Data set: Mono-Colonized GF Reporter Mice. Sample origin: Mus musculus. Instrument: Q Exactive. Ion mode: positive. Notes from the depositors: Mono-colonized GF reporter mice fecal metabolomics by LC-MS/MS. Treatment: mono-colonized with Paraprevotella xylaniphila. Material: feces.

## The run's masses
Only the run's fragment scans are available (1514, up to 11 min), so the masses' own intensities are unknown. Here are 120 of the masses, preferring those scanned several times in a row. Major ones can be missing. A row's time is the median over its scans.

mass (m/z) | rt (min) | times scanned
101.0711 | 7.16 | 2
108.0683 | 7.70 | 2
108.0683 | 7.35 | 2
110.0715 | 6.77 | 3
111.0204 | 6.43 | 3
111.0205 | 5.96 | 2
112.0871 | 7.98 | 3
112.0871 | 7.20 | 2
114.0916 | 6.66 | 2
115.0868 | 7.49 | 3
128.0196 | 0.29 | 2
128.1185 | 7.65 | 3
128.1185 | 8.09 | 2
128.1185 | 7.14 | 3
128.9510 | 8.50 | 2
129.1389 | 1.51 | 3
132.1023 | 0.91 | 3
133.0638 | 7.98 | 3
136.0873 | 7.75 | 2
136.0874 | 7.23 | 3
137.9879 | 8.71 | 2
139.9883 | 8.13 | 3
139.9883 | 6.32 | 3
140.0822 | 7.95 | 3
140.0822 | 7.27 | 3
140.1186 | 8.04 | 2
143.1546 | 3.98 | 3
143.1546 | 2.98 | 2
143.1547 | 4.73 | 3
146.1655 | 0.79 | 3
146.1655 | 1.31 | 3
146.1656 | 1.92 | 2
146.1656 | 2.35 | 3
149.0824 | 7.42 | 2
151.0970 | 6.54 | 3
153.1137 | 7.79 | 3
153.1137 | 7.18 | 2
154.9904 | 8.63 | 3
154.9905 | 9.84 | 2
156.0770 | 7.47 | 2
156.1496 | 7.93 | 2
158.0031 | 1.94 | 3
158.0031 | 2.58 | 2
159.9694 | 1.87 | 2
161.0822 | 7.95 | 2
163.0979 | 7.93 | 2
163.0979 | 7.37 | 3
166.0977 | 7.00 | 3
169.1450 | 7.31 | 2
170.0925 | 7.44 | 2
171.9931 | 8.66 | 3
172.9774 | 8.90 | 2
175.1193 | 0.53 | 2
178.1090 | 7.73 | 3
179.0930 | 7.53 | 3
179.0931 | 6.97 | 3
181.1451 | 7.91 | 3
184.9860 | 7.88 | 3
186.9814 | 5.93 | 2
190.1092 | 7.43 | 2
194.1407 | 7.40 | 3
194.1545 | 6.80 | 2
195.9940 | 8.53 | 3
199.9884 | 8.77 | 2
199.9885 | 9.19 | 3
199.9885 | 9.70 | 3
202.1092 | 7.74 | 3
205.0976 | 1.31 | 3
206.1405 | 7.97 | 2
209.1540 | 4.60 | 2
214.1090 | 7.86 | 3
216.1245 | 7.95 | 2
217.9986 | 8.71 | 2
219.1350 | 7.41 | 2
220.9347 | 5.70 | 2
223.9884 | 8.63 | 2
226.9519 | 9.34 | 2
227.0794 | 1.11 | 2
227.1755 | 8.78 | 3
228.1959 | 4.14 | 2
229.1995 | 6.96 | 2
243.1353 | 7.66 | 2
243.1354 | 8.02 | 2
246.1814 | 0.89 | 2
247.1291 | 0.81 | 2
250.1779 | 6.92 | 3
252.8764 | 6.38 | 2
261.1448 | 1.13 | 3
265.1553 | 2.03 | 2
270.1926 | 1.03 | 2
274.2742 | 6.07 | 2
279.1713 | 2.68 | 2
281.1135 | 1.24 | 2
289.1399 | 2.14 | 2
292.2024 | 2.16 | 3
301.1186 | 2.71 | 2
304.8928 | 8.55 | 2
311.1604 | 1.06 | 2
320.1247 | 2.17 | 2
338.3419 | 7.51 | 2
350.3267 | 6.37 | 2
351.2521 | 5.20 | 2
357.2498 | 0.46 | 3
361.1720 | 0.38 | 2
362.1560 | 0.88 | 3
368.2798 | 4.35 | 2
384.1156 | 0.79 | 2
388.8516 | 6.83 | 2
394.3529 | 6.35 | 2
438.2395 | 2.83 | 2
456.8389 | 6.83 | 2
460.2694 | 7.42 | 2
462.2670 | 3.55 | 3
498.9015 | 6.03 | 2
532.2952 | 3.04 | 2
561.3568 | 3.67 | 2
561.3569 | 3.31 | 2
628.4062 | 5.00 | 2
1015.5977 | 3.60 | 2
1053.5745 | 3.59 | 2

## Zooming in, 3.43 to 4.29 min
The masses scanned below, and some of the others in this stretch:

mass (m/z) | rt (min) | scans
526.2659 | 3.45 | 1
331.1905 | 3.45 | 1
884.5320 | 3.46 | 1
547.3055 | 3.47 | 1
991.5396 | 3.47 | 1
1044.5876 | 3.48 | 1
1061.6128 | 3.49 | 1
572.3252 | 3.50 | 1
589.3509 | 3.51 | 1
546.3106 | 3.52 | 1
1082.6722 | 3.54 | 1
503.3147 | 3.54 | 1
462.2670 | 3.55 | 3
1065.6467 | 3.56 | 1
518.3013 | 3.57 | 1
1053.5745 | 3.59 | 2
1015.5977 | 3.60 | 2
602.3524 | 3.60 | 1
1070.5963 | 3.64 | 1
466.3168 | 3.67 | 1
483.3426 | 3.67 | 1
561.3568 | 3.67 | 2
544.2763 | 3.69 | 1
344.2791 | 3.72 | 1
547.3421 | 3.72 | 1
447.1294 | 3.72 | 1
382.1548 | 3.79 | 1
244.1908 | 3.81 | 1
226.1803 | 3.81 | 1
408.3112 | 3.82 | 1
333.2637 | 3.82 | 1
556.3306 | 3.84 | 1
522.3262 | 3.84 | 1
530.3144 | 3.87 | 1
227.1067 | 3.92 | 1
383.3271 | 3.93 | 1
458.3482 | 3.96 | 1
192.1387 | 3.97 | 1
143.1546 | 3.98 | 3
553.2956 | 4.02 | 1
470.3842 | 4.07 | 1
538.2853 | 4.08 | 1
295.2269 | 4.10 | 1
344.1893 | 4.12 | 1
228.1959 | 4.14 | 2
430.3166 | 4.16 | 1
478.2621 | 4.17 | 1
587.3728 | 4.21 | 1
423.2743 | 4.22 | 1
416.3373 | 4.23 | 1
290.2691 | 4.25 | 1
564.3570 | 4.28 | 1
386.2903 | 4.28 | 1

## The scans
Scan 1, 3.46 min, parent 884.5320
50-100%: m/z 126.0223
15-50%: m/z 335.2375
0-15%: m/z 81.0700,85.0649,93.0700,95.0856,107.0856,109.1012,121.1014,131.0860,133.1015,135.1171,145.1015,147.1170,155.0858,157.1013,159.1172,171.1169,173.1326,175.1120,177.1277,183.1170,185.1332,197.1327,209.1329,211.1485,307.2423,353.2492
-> Small ions: 171.1169 C13H15+, 159.1172 C12H15+, 135.1171 C10H15+, 133.1015 C10H13+, 107.0856 C8H11+, 95.0856 C7H11+, 93.0700 C7H9+, 81.0700 C6H9+. No confident formula. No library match.

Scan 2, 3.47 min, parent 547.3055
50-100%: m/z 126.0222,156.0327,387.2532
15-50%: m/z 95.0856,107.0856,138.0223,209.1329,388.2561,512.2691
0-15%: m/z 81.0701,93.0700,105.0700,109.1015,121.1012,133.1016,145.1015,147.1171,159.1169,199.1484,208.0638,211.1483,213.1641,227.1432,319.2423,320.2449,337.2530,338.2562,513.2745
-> Ion formula probably C26H47N2O8S+.
Assigned peaks: m/z 81.0701 C6H9+; m/z 93.0700 C7H9+; m/z 95.0856 C7H11+; m/z 105.0700 C8H9+; m/z 107.0856 C8H11+; m/z 109.1015 C8H13+; m/z 121.1012 C9H13+; m/z 126.0222 C2H8NO3S+; m/z 133.1016 C10H13+; m/z 138.0223 C3H8NO3S+; m/z 145.1015 C11H13+; m/z 147.1171 C11H15+; m/z 156.0327 C3H10NO4S+; m/z 159.1169 C12H15+; m/z 199.1484 C15H19+; m/z 208.0638 C7H14NO4S+; m/z 211.1483 C16H19+; m/z 213.1641 C16H21+; m/z 227.1432 C16H19O+; m/z 320.2449 C16H34NO5+; m/z 387.2532 C24H35O4+; m/z 512.2691 C26H42NO7S+ loss of H2O + NH3

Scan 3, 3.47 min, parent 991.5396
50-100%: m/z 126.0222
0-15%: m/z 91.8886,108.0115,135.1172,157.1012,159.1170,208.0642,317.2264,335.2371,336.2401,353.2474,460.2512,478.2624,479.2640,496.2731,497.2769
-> Ion formula probably C52H83N2O12S2+.
Assigned peaks: m/z 126.0222 C2H8NO3S+; m/z 159.1170 C12H15+; m/z 208.0642 C7H14NO4S+

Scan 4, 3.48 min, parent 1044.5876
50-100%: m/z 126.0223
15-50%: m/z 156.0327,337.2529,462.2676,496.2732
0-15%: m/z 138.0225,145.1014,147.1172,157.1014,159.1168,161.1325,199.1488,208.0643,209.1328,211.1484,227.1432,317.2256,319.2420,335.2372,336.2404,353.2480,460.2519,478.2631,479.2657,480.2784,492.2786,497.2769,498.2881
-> C52H90N3O14S2+; most likely C26H43NO7S as [2M+NH4]+. No structure assigned. Likely class: Steroids and steroid derivatives. This ion alone may not settle the call.
Assigned peaks: m/z 126.0223 C2H8NO3S+; m/z 156.0327 C3H10NO4S+; m/z 159.1168 C12H15+; m/z 199.1488 C15H19+; m/z 208.0643 C7H14NO4S+; m/z 227.1432 C16H19O+

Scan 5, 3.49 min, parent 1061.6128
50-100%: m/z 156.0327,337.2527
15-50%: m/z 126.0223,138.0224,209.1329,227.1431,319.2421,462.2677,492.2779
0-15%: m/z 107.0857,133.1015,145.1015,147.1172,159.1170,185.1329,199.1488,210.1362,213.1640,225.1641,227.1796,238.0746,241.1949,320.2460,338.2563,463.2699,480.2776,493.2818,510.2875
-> Small ions: 159.1170 C12H15+, 107.0857 C8H11+. No confident formula. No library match.

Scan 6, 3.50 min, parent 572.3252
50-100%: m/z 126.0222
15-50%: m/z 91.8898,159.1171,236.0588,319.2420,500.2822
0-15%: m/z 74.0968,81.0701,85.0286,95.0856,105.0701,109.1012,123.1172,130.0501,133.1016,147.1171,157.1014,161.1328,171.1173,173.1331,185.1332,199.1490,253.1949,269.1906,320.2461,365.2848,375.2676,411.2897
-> C29H50NO8S+; most likely C29H49NO8S as [M+H]+. No structure assigned. Likely class: Steroids and steroid derivatives.
Assigned peaks: m/z 74.0968 C4H12N+; m/z 81.0701 C6H9+; m/z 85.0286 C4H5O2+; m/z 95.0856 C7H11+; m/z 105.0701 C8H9+; m/z 109.1012 C8H13+; m/z 123.1172 C9H15+; m/z 126.0222 C2H8NO3S+; m/z 130.0501 C5H8NO3+; m/z 133.1016 C10H13+; m/z 147.1171 C11H15+; m/z 157.1014 C12H13+; m/z 159.1171 C12H15+; m/z 161.1328 C12H17+; m/z 171.1173 C13H15+; m/z 173.1331 C13H17+; m/z 185.1332 C14H17+; m/z 199.1490 C15H19+; m/z 236.0588 C8H14NO5S+; m/z 253.1949 C19H25+; m/z 269.1906 C19H25O+; m/z 365.2848 C26H37O+; m/z 375.2676 C27H35O+; m/z 411.2897 C27H39O3+; m/z 500.2822 C29H42NO4S+

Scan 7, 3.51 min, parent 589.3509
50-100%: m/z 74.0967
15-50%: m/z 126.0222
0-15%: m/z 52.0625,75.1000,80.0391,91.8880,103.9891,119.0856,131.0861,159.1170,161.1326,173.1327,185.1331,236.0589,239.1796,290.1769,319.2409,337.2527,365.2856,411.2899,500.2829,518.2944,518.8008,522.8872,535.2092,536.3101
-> Elutes with scan 6, and the two masses fit one molecule, C29H49NO8S, as [M+H]+ there and [M+NH4]+ here. So this ion is probably C29H53N2O8S+.
Assigned peaks: m/z 74.0967 C4H12N+; m/z 126.0222 C2H8NO3S+; m/z 131.0861 C10H11+; m/z 159.1170 C12H15+; m/z 161.1326 C12H17+; m/z 185.1331 C14H17+; m/z 236.0589 C8H14NO5S+; m/z 337.2527 C16H37N2O3S+; m/z 500.2829 C29H42NO4S+; m/z 518.2944 C29H44NO5S+

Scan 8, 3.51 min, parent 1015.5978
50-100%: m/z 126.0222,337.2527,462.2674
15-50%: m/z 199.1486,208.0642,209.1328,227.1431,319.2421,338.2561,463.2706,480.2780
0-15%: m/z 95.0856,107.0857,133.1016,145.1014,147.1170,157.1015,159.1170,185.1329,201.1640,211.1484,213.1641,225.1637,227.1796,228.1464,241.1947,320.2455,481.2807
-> Small ions: 159.1170 C12H15+, 157.1015 C12H13+, 147.1170 C11H15+, 145.1014 C11H13+, 133.1016 C10H13+, 107.0857 C8H11+, 95.0856 C7H11+. No confident formula. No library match.

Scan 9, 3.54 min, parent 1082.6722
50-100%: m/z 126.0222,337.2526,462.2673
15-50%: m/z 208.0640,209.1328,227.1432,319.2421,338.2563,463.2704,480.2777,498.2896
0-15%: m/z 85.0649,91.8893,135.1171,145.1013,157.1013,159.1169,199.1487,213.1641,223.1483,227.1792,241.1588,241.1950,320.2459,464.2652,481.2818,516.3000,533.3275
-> Small ions: 159.1169 C12H15+, 157.1013 C12H13+. No confident formula. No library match.

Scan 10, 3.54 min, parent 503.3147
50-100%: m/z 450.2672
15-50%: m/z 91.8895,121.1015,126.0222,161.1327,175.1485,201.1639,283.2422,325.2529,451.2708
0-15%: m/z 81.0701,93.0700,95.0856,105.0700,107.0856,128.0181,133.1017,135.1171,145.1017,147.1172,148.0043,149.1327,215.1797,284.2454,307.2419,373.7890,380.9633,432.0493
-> Tentatively CC(CC(=O)NCCS(=O)(=O)O)C1CCC2C3C(O)CC4CC(O)CCC4(C)C3CCC12C (C25H43NO6S, [M+NH4]+). Likely class: Steroids and steroid derivatives.
Chance of each structure for C25H43NO6S [M+NH4]+: CC(CC(=O)NCCS(=O)(=O)O)C1CCC2C3C(O)CC4CC(O)CCC4(C)C3CCC12C: 57%; CC(CC(=O)NCCS(=O)(=O)O)C1CCC2C1C(C)CC1C2C(O)CC2CC(O)CCC21C: 8%; not listed: 35%
Assigned peaks: m/z 81.0701 C6H9+; m/z 93.0700 C7H9+; m/z 95.0856 C7H11+; m/z 105.0700 C8H9+; m/z 107.0856 C8H11+; m/z 121.1015 C9H13+; m/z 126.0222 C2H8NO3S+; m/z 133.1017 C10H13+; m/z 135.1171 C10H15+; m/z 145.1017 C11H13+; m/z 147.1172 C11H15+; m/z 149.1327 C11H17+; m/z 161.1327 C12H17+; m/z 175.1485 C13H19+; m/z 201.1639 C15H21+; m/z 215.1797 C16H23+; m/z 325.2529 C23H33O+; m/z 450.2672 C25H40NO4S+ loss of 2 H2O + NH3

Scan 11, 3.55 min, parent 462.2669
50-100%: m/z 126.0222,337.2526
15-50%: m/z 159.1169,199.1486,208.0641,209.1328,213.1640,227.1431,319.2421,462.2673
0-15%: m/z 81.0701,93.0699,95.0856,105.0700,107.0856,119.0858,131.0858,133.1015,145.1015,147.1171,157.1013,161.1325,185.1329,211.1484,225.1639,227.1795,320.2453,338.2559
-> Ion formula probably C26H40NO4S+.
Assigned peaks: m/z 81.0701 C6H9+; m/z 93.0699 C7H9+; m/z 95.0856 C7H11+; m/z 105.0700 C8H9+; m/z 107.0856 C8H11+; m/z 119.0858 C9H11+; m/z 126.0222 C2H8NO3S+; m/z 131.0858 C10H11+; m/z 133.1015 C10H13+; m/z 145.1015 C11H13+; m/z 147.1171 C11H15+; m/z 157.1013 C12H13+; m/z 159.1169 C12H15+; m/z 161.1325 C12H17+; m/z 185.1329 C14H17+; m/z 199.1486 C15H19+; m/z 208.0641 C7H14NO4S+; m/z 209.1328 C16H17+; m/z 211.1484 C16H19+; m/z 213.1640 C16H21+; m/z 225.1639 C17H21+; m/z 227.1431 C16H19O+; m/z 227.1795 C17H23+; m/z 319.2421 C24H31+; m/z 337.2526 C24H33O+ loss of C2H7NO3S; m/z 462.2673 precursor

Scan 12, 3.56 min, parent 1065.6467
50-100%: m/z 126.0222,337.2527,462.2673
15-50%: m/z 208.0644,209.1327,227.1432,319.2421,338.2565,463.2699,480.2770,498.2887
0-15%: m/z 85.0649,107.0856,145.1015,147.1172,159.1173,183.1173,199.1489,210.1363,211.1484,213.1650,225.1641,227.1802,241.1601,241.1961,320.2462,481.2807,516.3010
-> Small ions: 159.1173 C12H15+, 147.1172 C11H15+, 145.1015 C11H13+, 107.0856 C8H11+. No confident formula. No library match.

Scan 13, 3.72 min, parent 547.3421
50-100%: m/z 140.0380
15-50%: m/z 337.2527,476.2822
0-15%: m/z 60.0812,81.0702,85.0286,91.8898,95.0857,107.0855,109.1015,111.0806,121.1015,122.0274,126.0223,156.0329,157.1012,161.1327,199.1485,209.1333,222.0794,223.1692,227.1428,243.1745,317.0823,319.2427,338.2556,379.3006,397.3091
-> C27H51N2O7S+; most likely C27H47NO7S as [M+NH4]+. No structure assigned. Likely class: Steroids and steroid derivatives.
Chance of each structure for C27H47NO7S [M+NH4]+: CC(CCC(=O)N(C)CCS(=O)(=O)O)C1CCC2C3C(O)CC4CC(O)CCC4(C)C3CC(O)C12C: 21%; CC(CS(=O)(=O)O)NC(=O)CCC(C)C1CCC2C3C(O)CC4CC(O)CCC4(C)C3CC(O)C12C: 8%; CC(CCC(=O)NCC(C)S(=O)(=O)O)C1CCC2C3C(O)CC4CC(O)CCC4(C)C3CC(O)C12C: 7%; CC(CCC(=O)N(C)CCS(=O)(=O)O)C1CCC2C3C(O)C(O)C4CC(O)CCC4(C)C3CCC12C: 4%; not listed: 60%
Assigned peaks: m/z 60.0812 C3H10N+; m/z 81.0702 C6H9+; m/z 85.0286 C4H5O2+; m/z 95.0857 C7H11+; m/z 107.0855 C8H11+; m/z 109.1015 C8H13+; m/z 111.0806 C7H11O+; m/z 121.1015 C9H13+; m/z 122.0274 C3H8NO2S+; m/z 126.0223 C2H8NO3S+; m/z 140.0380 C3H10NO3S+; m/z 156.0329 C3H10NO4S+; m/z 157.1012 C12H13+; m/z 161.1327 C12H17+; m/z 199.1485 C15H19+; m/z 222.0794 C8H16NO4S+; m/z 223.1692 C14H23O2+; m/z 227.1428 C16H19O+; m/z 243.1745 C17H23O+; m/z 379.3006 C19H43N2O3S+ loss of C8H8O4; m/z 476.2822 C27H42NO4S+

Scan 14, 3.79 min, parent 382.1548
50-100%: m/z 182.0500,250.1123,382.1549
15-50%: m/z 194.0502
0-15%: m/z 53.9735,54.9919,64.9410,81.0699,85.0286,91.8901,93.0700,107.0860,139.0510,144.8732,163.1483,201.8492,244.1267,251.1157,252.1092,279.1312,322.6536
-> Likely CSc1nc(NCC=C(C)C)c2ncn(C3OC(CO)C(O)C3O)c2n1 (C16H23N5O4S, [M+H]+). Likely class: Purine nucleosides.
Chance of each structure for C16H23N5O4S [M+H]+: CSc1nc(NCC=C(C)C)c2ncn(C3OC(CO)C(O)C3O)c2n1: 73%; not listed: 27%
Assigned peaks: m/z 81.0699 C6H9+; m/z 85.0286 C4H5O2+; m/z 93.0700 C7H9+; m/z 107.0860 C8H11+; m/z 139.0510 C6H7N2O2+; m/z 163.1483 C12H19+; m/z 182.0500 C6H8N5S+; m/z 194.0502 C7H8N5S+ loss of C9H16O4; m/z 250.1123 C11H16N5S+ from *n1cnc2c(NCC=C(C)C)nc(SC)nc21; m/z 252.1092 C10H14N5O3+ loss of C6H10OS; m/z 382.1549 precursor

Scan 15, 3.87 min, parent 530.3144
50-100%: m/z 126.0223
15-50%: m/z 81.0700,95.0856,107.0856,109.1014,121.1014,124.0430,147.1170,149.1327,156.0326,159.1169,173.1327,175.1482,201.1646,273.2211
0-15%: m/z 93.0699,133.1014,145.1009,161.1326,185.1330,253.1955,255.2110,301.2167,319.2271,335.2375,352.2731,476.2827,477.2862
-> Ion formula probably C27H48NO7S+.
Assigned peaks: m/z 81.0700 C6H9+; m/z 93.0699 C7H9+; m/z 95.0856 C7H11+; m/z 107.0856 C8H11+; m/z 109.1014 C8H13+; m/z 121.1014 C9H13+; m/z 124.0430 C3H10NO2S+; m/z 126.0223 C2H8NO3S+; m/z 133.1014 C10H13+; m/z 145.1009 C11H13+; m/z 147.1170 C11H15+; m/z 149.1327 C11H17+; m/z 156.0326 C3H10NO4S+; m/z 159.1169 C12H15+; m/z 161.1326 C12H17+; m/z 173.1327 C13H17+; m/z 175.1482 C13H19+; m/z 185.1330 C14H17+; m/z 201.1646 C15H21+; m/z 253.1955 C19H25+; m/z 255.2110 C19H27+; m/z 273.2211 C19H29O+; m/z 301.2167 C20H29O2+; m/z 319.2271 C20H31O3+; m/z 335.2375 C24H31O+; m/z 476.2827 C27H42NO4S+ loss of 3 H2O

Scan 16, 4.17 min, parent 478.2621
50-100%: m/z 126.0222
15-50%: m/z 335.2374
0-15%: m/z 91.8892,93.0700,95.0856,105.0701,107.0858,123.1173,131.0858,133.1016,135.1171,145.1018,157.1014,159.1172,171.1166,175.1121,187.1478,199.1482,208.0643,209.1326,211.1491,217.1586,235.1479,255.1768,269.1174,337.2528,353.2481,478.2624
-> Composition C26H40NO5S+; not identified further. Likely class: Steroids and steroid derivatives.
Assigned peaks: m/z 93.0700 C7H9+; m/z 95.0856 C7H11+; m/z 105.0701 C8H9+; m/z 107.0858 C8H11+; m/z 123.1173 C9H15+; m/z 126.0222 C2H8NO3S+; m/z 131.0858 C10H11+; m/z 133.1016 C10H13+; m/z 135.1171 C10H15+; m/z 145.1018 C11H13+; m/z 157.1014 C12H13+; m/z 159.1172 C12H15+; m/z 171.1166 C13H15+; m/z 175.1121 C12H15O+; m/z 187.1478 C14H19+; m/z 199.1482 C15H19+; m/z 208.0643 C7H14NO4S+; m/z 209.1326 C16H17+; m/z 211.1491 C16H19+; m/z 217.1586 C15H21O+; m/z 235.1479 C18H19+; m/z 255.1768 C15H27OS+; m/z 269.1174 C17H17O3+; m/z 335.2374 C24H31O+; m/z 337.2528 C24H33O+ loss of C2H7NO4S; m/z 353.2481 C24H33O2+ loss of C2H7NO3S; m/z 478.2624 precursor

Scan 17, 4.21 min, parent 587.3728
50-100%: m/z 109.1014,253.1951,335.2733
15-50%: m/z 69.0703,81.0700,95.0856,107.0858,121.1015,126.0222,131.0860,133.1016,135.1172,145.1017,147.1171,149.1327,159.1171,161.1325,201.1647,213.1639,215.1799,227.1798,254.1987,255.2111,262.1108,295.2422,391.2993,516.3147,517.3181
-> C30H55N2O7S+; most likely C30H51NO7S as [M+NH4]+. No structure assigned. Likely class: Steroids and steroid derivatives.
Assigned peaks: m/z 69.0703 C5H9+; m/z 81.0700 C6H9+; m/z 95.0856 C7H11+; m/z 107.0858 C8H11+; m/z 109.1014 C8H13+; m/z 121.1015 C9H13+; m/z 126.0222 C2H8NO3S+; m/z 131.0860 C10H11+; m/z 133.1016 C10H13+; m/z 135.1172 C10H15+; m/z 145.1017 C11H13+; m/z 147.1171 C11H15+; m/z 149.1327 C11H17+; m/z 159.1171 C12H15+; m/z 161.1325 C12H17+; m/z 201.1647 C15H21+; m/z 213.1639 C16H21+; m/z 215.1799 C16H23+; m/z 227.1798 C17H23+; m/z 253.1951 C19H25+; m/z 255.2111 C19H27+; m/z 262.1108 C11H20NO4S+; m/z 295.2422 C22H31+; m/z 335.2733 C17H39N2O2S+; m/z 516.3147 C30H46NO4S+

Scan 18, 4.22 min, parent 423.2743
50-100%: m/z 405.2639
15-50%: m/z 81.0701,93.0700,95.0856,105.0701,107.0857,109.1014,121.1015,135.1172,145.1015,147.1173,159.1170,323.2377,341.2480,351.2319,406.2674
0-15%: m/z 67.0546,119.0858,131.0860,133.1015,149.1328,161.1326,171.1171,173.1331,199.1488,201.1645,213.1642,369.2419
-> C24H39O6+; most likely C24H38O6 as [M+H]+. No structure assigned.
Assigned peaks: m/z 67.0546 C5H7+; m/z 81.0701 C6H9+; m/z 93.0700 C7H9+; m/z 95.0856 C7H11+; m/z 105.0701 C8H9+; m/z 107.0857 C8H11+; m/z 109.1014 C8H13+; m/z 119.0858 C9H11+; m/z 121.1015 C9H13+; m/z 131.0860 C10H11+; m/z 133.1015 C10H13+; m/z 135.1172 C10H15+; m/z 145.1015 C11H13+; m/z 147.1173 C11H15+; m/z 149.1328 C11H17+; m/z 159.1170 C12H15+; m/z 161.1326 C12H17+; m/z 171.1171 C13H15+; m/z 173.1331 C13H17+; m/z 199.1488 C15H19+; m/z 201.1645 C15H21+; m/z 213.1642 C16H21+; m/z 323.2377 C23H31O+; m/z 341.2480 C23H33O2+; m/z 351.2319 C24H31O2+; m/z 369.2419 C24H33O3+ loss of 3 H2O; m/z 405.2639 C24H37O5+ loss of H2O

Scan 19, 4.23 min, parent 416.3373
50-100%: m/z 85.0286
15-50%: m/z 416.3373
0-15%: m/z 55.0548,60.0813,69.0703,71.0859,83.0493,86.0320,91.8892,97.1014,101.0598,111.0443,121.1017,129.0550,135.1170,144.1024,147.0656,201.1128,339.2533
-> Fragments are those of a acylcarnitine. Mass fits CAR 16:0;O, C23H45NO5, as [M+H]+.
Assigned peaks: m/z 60.0813 C3H10N+; m/z 71.0859 C5H11+; m/z 85.0286 C4H5O2+; m/z 111.0443 C6H7O2+; m/z 144.1024 C7H14NO2+; m/z 201.1128 C10H17O4+; m/z 416.3373 precursor

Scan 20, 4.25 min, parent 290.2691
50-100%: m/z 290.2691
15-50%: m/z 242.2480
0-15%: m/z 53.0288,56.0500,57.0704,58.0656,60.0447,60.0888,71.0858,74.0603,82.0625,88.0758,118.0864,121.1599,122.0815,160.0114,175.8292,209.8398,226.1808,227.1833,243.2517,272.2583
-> C16H36NO3+; most likely C16H35NO3 as [M+H]+. No structure assigned. Likely class: Organonitrogen compounds.
Chance of each structure for C16H35NO3 [M+H]+: N,N-bis(2-hydroxyethyl)dodecan-1-amine oxide, CCCCCCCCCCCC[N+]([O-])(CCO)CCO: 49%; not listed: 51%
Assigned peaks: m/z 56.0500 C3H6N+; m/z 57.0704 C4H9+; m/z 58.0656 C3H8N+; m/z 74.0603 C3H8NO+; m/z 88.0758 C4H10NO+; m/z 118.0864 C5H12NO2+ loss of C11H24O; m/z 122.0815 C4H12NO3+ loss of C12H24; m/z 242.2480 C15H32NO+ loss of CH4O2; m/z 272.2583 C16H34NO2+ loss of H2O; m/z 290.2691 precursor

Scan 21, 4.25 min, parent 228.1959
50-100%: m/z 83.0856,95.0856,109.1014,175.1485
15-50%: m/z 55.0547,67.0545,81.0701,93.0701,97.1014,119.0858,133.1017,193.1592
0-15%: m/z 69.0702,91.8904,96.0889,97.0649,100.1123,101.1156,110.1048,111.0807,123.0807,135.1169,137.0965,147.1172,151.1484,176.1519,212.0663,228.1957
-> Composition C13H26NO2+; not identified further. Likely class: Fatty Acyls.
Assigned peaks: m/z 55.0547 C4H7+ loss of C9H19NO2; m/z 67.0545 C5H7+ loss of C8H19NO2; m/z 69.0702 C5H9+ loss of C8H17NO2; m/z 81.0701 C6H9+ loss of C7H17NO2; m/z 83.0856 C6H11+ loss of C7H15NO2; m/z 93.0701 C7H9+; m/z 95.0856 C7H11+ loss of C6H15NO2; m/z 97.0649 C6H9O+ loss of C7H17NO; m/z 97.1014 C7H13+ loss of C6H13NO2; m/z 100.1123 C6H14N+ loss of C7H12O2; m/z 109.1014 C8H13+ loss of C5H13NO2; m/z 111.0807 C7H11O+ loss of C6H15NO; m/z 119.0858 C9H11+; m/z 123.0807 C8H11O+; m/z 133.1017 C10H13+; m/z 135.1169 C10H15+; m/z 147.1172 C11H15+; m/z 151.1484 C11H19+ loss of C2H7NO2; m/z 175.1485 C13H19+ loss of 2 H2O + NH3; m/z 193.1592 C13H21O+ loss of H2O + NH3; m/z 228.1957 precursor

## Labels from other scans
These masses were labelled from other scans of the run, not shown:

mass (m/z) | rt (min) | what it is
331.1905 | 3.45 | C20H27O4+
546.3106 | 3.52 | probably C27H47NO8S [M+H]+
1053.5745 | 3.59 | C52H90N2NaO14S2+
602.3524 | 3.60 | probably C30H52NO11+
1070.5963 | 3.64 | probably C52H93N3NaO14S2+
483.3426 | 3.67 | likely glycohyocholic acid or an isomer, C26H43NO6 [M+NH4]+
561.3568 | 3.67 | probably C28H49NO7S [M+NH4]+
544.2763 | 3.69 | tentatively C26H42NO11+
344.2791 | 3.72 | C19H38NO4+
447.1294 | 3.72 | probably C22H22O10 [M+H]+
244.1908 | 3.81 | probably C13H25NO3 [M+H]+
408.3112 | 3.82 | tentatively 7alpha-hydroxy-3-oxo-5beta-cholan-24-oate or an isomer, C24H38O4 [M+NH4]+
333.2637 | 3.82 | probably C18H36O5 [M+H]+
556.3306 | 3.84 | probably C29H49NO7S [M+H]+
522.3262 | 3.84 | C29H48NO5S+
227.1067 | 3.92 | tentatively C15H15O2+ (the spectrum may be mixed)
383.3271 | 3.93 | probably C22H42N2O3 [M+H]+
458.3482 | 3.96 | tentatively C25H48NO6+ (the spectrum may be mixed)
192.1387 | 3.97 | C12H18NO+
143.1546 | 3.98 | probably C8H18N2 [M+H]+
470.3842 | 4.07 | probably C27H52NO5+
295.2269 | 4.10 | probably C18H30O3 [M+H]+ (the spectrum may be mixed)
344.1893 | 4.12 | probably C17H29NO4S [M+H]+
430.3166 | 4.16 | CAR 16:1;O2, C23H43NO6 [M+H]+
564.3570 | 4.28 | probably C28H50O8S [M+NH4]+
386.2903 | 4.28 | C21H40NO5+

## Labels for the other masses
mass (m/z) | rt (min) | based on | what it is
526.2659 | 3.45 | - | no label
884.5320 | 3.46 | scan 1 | no label
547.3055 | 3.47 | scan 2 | tentatively C26H47N2O8S+
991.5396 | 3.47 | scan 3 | tentatively C52H83N2O12S2+
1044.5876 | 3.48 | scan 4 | probably C26H43NO7S [2M+NH4]+
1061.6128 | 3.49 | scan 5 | no label
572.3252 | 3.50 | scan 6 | probably C29H49NO8S [M+H]+
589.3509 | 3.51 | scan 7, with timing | probably [M+NH4]+ of the molecule that gives 572.3252 (C29H49NO8S)
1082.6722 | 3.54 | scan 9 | no label
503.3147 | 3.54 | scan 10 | tentatively CC(CC(=O)NCCS(=O)(=O)O)C1CCC2C3C(O)CC4CC(O)CCC4(C)C3CCC12C, C25H43NO6S [M+NH4]+
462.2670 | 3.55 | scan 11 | tentatively C26H40NO4S+
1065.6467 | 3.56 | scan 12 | no label
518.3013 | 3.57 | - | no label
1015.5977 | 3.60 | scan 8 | no label
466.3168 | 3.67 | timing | probably [M+H]+ of the molecule that gives 483.3426 (likely glycohyocholic acid or an isomer)
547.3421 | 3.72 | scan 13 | probably C27H47NO7S [M+NH4]+
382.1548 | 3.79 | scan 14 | likely CSc1nc(NCC=C(C)C)c2ncn(C3OC(CO)C(O)C3O)c2n1, C16H23N5O4S [M+H]+
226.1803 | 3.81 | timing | probably [M+H-H2O]+ of the molecule that gives 244.1908 (C13H25NO3)
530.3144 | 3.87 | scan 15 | tentatively C27H48NO7S+
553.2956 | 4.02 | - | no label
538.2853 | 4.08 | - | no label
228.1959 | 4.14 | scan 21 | C13H26NO2+
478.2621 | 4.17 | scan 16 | C26H40NO5S+
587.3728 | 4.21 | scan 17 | probably C30H51NO7S [M+NH4]+
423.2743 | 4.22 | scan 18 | probably C24H38O6 [M+H]+
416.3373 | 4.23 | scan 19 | CAR 16:0;O, C23H45NO5 [M+H]+
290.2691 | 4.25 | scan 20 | probably C16H35NO3 [M+H]+

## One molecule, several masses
- At 3.50 min, 2 masses probably come from one molecule, C29H49NO8S: 572.3252 [M+H]+ and 589.3509 [M+NH4]+.
- At 3.67 min, 2 masses probably come from one molecule, likely glycohyocholic acid or an isomer (C26H43NO6): 483.3426 [M+NH4]+ and 466.3168 [M+H]+.
- At 3.81 min, 2 masses probably come from one molecule, C13H25NO3: 244.1908 [M+H]+ and 226.1803 [M+H-H2O]+.